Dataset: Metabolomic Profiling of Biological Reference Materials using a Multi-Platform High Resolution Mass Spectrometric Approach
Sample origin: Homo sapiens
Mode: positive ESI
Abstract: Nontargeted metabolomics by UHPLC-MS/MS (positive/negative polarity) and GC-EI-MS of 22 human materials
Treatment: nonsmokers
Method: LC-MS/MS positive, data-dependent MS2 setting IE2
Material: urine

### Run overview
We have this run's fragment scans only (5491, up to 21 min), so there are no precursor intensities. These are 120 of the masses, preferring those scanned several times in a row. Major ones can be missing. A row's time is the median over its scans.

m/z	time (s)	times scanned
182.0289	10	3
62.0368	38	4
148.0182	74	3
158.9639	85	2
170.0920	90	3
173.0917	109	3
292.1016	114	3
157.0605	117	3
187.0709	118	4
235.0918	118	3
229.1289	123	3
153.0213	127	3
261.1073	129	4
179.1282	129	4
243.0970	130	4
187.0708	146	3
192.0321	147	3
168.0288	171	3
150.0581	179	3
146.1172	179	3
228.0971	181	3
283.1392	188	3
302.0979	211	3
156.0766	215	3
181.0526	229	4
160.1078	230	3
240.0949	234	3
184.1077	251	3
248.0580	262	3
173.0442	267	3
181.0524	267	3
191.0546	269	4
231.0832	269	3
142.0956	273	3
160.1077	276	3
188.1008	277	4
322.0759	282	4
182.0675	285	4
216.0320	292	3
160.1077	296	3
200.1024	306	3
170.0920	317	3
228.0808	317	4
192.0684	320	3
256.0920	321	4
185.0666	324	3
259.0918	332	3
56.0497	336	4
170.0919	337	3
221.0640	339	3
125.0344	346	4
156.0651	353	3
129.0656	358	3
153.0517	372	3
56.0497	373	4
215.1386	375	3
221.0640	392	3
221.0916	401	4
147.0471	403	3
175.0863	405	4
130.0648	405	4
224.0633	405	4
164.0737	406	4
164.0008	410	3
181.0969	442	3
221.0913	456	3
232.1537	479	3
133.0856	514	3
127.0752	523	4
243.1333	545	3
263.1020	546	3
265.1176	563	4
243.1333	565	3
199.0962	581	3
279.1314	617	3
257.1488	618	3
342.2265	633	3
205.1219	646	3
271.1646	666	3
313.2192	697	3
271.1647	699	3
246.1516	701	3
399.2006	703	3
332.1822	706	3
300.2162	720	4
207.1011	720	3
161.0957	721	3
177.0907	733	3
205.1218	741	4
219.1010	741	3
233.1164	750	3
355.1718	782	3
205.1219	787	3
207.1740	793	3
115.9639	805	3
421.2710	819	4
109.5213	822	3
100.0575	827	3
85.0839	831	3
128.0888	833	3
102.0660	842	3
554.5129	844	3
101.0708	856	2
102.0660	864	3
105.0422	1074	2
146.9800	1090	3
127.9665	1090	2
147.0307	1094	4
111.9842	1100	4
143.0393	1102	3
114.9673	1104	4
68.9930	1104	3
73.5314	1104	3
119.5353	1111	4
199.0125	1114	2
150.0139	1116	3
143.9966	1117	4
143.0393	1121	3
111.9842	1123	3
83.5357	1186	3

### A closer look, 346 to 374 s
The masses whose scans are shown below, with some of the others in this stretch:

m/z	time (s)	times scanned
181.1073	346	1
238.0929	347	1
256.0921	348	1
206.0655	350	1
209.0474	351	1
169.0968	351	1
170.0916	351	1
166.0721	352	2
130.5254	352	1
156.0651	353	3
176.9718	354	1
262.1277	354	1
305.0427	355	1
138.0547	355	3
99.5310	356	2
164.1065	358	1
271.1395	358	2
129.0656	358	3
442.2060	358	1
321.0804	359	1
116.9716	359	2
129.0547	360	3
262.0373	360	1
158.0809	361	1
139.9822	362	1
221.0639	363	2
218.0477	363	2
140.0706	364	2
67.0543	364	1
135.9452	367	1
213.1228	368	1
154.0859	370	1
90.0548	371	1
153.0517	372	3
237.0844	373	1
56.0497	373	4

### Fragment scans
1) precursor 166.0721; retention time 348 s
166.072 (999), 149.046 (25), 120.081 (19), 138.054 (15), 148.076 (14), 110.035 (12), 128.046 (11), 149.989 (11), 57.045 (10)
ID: Ion C6H8N5O+, likely [M+H]+ of C6H7N5O; structure open.
Peak assignments: 166.072: precursor | 149.046: C6H5N4O+ loss of NH3 | 138.054: C5H6N4O+• | 110.035: C4H4N3O+ loss of C2H4N2 | 57.045: C2H5N2+
Candidates for C6H7N5O [M+H]+, with the chance of each: 1-Methylguanine, Cn1c(N)nc2nc[nH]c2c1=O (38%) | O6-MeG, COc1nc(N)nc2nc[nH]c12 (5%) | 2-(methylamino)-1,7-dihydropurin-6-one, CNc1nc2nc[nH]c2c(=O)[nH]1 (5%) | something else (52%)

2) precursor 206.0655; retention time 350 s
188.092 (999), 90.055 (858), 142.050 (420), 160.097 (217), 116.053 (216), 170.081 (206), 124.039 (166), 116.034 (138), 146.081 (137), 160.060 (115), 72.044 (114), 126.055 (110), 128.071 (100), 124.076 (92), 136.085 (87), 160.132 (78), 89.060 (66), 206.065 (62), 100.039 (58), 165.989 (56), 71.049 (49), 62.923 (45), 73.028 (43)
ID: Ion formula probably C7H12NO6+.
Peak assignments: 206.065: precursor | 160.060: C6H10NO4+ loss of CH2O2 | 142.050: C6H8NO3+ loss of CH2O2 + H2O | 128.071: C6H10NO2+ loss of CH2O4 | 126.055: C6H8NO2+ loss of CH4O4 | 124.039: C6H6NO2+ | 116.034: C4H6NO3+ loss of C3H6O3 | 100.039: C4H6NO2+ | 90.055: C3H8NO2+ | 89.060: C4H9O2+ | 73.028: C3H5O2+ | 72.044: C3H6NO+ | 71.049: C4H7O+

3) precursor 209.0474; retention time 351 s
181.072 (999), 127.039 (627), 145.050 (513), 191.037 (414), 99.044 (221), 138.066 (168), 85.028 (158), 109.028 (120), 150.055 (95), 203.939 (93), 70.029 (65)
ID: Ion C7H13O5S+, likely [M+H]+ of C7H12O5S; structure open.
Peak assignments: 191.037: C7H11O4S+ loss of H2O | 145.050: C6H9O4+ loss of CH4OS | 127.039: C6H7O3+ | 109.028: C6H5O2+ | 99.044: C5H7O2+ | 85.028: C4H5O2+

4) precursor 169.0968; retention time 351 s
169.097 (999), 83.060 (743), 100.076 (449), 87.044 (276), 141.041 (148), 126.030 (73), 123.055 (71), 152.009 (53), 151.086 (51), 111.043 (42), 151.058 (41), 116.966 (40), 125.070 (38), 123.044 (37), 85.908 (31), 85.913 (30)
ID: The ion is C8H13N2O2+.
Peak assignments: 169.097: precursor | 151.086: C8H11N2O+ loss of H2O | 125.070: C6H9N2O+ loss of C2H4O | 123.055: C6H7N2O+ loss of C2H6O | 123.044: C7H7O2+ loss of CH6N2 | 111.043: C6H7O2+ loss of C2H6N2 | 100.076: C5H10NO+ loss of C3H3NO | 87.044: C4H7O2+ loss of C4H6N2 | 83.060: C4H7N2+ loss of C4H6O2

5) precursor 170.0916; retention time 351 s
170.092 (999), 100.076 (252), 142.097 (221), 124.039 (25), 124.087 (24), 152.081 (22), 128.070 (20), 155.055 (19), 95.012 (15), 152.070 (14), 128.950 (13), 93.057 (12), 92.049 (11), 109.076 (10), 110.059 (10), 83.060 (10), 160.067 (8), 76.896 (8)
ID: Ion C7H12N3O2+, likely [M+H]+ of C7H11N3O2; structure open.
Peak assignments: 170.092: precursor | 152.081: C7H10N3O+ loss of H2O | 142.097: C6H12N3O+ loss of CO | 128.070: C6H10NO2+ loss of CH2N2 | 124.087: C6H10N3+ loss of CH2O2 | 124.039: C6H6NO2+ loss of CH6N2 | 100.076: C5H10NO+ loss of C2H2N2O | 95.012: C5H3O2+ loss of C2H9N3 | 92.049: C6H6N+ loss of CH6N2O2

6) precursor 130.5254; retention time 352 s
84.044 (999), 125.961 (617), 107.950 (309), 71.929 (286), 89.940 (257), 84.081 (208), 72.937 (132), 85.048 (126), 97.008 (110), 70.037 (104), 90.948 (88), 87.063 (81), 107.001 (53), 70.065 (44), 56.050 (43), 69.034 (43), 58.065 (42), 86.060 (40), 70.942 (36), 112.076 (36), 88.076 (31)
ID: No confident formula. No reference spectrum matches.

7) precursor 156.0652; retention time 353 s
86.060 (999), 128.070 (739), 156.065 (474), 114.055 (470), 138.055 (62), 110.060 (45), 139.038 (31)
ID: The ion is C7H10NO3+.
Peak assignments: 156.065: precursor | 138.055: C7H8NO2+ loss of H2O | 128.070: C6H10NO2+ loss of CO | 114.055: C5H8NO2+ loss of C2H2O | 110.060: C6H8NO+ loss of CH2O2 | 86.060: C4H8NO+ loss of C3H2O2

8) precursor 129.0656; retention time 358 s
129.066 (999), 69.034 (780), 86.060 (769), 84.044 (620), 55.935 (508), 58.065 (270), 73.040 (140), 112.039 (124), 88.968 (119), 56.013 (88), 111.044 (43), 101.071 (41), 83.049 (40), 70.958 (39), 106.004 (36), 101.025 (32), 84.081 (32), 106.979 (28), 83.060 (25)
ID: Formula C5H8N2O2, ion [M+H]+. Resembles 5,6-dihydro thymine (CC1CNC(=O)NC1=O) but not peak for peak; possibly an isomer. Class: Organoheterocyclic compounds / Diazines.
Peak assignments: 129.066: precursor | 112.039: C5H6NO2+ loss of NH3 | 101.071: C4H9N2O+ loss of CO | 86.060: C4H8NO+ loss of HNCO | 84.044: C4H6NO+ loss of CH3NO | 73.040: C2H5N2O+ loss of C3H4O | 69.034: C4H5O+ loss of CH4N2O | 58.065: C3H8N+ loss of C2HNO2 | 56.013: C2H2NO+ loss of C3H7NO

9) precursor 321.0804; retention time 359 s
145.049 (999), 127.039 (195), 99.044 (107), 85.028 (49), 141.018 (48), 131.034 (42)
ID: Ion C12H17O10+, likely [M+H]+ of C12H16O10; structure open. Class: Organooxygen compounds.
Peak assignments: 145.049: C6H9O4+ | 141.018: C6H5O4+ | 131.034: C5H7O4+ | 127.039: C6H7O3+ | 99.044: C5H7O2+ | 85.028: C4H5O2+

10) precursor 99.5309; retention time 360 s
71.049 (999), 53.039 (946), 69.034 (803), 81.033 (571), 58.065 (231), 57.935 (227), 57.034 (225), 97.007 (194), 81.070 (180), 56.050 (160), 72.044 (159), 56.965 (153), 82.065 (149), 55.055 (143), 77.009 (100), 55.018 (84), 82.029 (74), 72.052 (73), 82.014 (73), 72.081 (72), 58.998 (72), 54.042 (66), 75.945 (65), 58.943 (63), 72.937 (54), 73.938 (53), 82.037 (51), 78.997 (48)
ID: No confident formula. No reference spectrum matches.

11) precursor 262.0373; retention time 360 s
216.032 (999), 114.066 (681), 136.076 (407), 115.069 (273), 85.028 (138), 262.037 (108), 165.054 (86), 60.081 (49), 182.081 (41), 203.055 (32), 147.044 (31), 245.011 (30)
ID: Likely tyrosine O-sulfate, NC(Cc1ccc(OS(=O)(=O)O)cc1)C(=O)O (C9H11NO6S, [M+H]+). Class: Carboxylic acids and derivatives.
Peak assignments: 262.037: precursor | 216.032: C8H10NO4S+ loss of CH2O2 | 182.081: C9H12NO3+ (*Oc1ccc(CC(N)C(=O)O)cc1) | 165.054: C9H9O3+ loss of H3NO3S | 136.076: C8H10NO+ tyrosine immonium | 85.028: C4H5O2+
Candidates for C9H11NO6S [M+H]+, with the chance of each: tyrosine O-sulfate, NC(Cc1ccc(OS(=O)(=O)O)cc1)C(=O)O (73%) | N-sulfotyrosine, O=C(O)C(Cc1ccc(O)cc1)NS(=O)(=O)O (4%) | something else (23%)

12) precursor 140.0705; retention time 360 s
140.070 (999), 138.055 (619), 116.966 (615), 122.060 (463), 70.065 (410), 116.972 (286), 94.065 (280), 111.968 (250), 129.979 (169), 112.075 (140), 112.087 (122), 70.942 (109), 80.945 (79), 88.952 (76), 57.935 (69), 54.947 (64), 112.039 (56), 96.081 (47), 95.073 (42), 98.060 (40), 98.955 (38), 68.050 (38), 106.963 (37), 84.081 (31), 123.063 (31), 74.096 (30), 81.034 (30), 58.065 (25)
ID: The ion is C7H10NO2+.

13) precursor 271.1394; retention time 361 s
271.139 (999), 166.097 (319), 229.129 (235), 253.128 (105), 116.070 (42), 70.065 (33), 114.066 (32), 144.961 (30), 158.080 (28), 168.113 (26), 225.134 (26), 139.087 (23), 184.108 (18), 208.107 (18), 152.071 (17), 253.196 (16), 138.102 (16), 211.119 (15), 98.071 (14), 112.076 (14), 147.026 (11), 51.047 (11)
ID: Ion C11H19N4O4+, likely [M+H]+ of C11H18N4O4; structure open. Class: Carboxylic acids and derivatives.
Peak assignments: 271.139: precursor | 253.128: C11H17N4O3+ loss of H2O | 229.129: C9H17N4O3+ loss of C2H2O | 225.134: C10H17N4O2+ loss of CH2O2 | 211.119: C9H15N4O2+ loss of C2H4O2 | 208.107: C10H14N3O2+ loss of CH5NO2 | 184.108: C8H14N3O2+ loss of C3H5NO2 | 168.113: C8H14N3O+ | 166.097: C8H12N3O+ | 158.080: C7H12NO3+ | 152.071: C8H10NO2+ | 139.087: C7H11N2O+ | 138.102: C7H12N3+ | 116.070: C5H10NO2+ | 114.066: C4H8N3O+ | 112.076: C6H10NO+ | 98.071: C4H8N3+ | 70.065: C4H8N+
Candidates for C11H18N4O4 [M+H]+, with the chance of each: CC(=O)NC(CCCN=C1NC(=O)C(C)N1)C(=O)O (in silico) (20%) | something else (80%)

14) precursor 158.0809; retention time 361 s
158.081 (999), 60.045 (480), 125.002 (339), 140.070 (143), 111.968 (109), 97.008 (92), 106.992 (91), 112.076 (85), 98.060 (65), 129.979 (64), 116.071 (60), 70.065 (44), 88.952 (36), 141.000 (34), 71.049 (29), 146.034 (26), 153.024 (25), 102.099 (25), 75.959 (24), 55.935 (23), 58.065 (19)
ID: Ion formula probably C7H12NO3+.
Peak assignments: 158.081: precursor | 140.070: C7H10NO2+ loss of H2O | 116.071: C5H10NO2+ loss of C2H2O | 112.076: C6H10NO+ loss of CH2O2 | 98.060: C5H8NO+ loss of C2H4O2 | 71.049: C4H7O+ loss of C3H5NO2 | 70.065: C4H8N+ loss of C3H4O3 | 60.045: C2H6NO+ loss of C5H6O2

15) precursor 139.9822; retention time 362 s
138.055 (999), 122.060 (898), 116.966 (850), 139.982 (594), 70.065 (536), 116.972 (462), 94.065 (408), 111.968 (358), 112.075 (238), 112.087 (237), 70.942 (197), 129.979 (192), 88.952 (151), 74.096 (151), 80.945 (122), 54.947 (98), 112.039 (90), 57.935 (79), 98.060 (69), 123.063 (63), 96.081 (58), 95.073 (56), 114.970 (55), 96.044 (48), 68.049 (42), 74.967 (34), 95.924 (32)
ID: Reads as inorganic or metal-containing ion. This scan alone may not settle the call.

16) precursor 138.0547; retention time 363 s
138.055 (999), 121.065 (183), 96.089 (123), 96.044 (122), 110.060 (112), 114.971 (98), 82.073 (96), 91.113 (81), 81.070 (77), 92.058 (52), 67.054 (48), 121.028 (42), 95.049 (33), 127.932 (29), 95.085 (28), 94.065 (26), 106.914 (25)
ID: The ion is C7H8NO2+.

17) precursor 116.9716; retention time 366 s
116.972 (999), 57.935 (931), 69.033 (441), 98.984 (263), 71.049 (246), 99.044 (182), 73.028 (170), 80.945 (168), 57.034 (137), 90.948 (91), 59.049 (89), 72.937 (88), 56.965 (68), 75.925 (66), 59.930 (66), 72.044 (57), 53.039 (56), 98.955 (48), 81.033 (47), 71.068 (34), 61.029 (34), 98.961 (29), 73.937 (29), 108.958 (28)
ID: Reads as inorganic or metal-containing ion. This scan alone may not settle the call.

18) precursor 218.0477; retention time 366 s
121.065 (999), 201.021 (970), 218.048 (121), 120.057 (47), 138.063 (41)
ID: The ion is C8H12NO4S+. Class: Organic sulfuric acids and derivatives.
Peak assignments: 218.048: precursor | 201.021: C8H9O4S+ loss of NH3 | 121.065: C8H9O+ loss of H3NO3S

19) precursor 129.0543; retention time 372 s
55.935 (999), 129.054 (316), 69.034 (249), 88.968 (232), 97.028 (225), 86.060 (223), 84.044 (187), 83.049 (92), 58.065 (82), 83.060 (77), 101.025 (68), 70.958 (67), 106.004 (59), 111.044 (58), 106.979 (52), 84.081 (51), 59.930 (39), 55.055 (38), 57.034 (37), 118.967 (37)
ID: The ion is C6H9O3+. Another ion of the same compound would help confirm this.

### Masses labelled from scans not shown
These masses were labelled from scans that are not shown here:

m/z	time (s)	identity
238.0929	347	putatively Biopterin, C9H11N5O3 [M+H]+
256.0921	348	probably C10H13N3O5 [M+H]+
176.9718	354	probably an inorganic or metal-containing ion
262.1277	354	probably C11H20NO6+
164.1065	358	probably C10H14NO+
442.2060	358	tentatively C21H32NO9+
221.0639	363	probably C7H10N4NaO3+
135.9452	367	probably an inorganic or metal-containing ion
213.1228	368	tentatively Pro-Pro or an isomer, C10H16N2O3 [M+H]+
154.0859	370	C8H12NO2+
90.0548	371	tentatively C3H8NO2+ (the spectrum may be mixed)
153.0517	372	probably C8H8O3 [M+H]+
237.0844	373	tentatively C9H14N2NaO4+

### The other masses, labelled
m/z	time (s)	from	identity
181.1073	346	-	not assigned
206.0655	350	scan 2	tentatively C7H12NO6+
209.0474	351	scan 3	probably C7H12O5S [M+H]+
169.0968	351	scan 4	C8H13N2O2+
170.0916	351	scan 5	probably C7H11N3O2 [M+H]+
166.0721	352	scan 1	probably C6H7N5O [M+H]+
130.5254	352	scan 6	not assigned
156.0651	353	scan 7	C7H10NO3+
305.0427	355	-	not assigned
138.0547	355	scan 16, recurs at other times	probably C7H8NO2+ (perhaps background, or a peak's tail)
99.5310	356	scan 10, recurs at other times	not assigned (perhaps background, or a peak's tail)
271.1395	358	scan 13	probably C11H18N4O4 [M+H]+
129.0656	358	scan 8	tentatively 5,6-dihydro thymine or an isomer, C5H8N2O2 [M+H]+
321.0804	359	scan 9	probably C12H16O10 [M+H]+
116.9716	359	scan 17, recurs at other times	probably an inorganic or metal-containing ion (perhaps background, or a peak's tail)
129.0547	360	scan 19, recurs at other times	probably C6H9O3+ (perhaps background, or a peak's tail)
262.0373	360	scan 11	likely tyrosine O-sulfate, C9H11NO6S [M+H]+
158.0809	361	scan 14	tentatively C7H12NO3+
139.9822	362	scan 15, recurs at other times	probably an inorganic or metal-containing ion (perhaps background, or a peak's tail)
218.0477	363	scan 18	C8H12NO4S+
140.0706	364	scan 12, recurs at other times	probably C7H10NO2+ (perhaps background, or a peak's tail)
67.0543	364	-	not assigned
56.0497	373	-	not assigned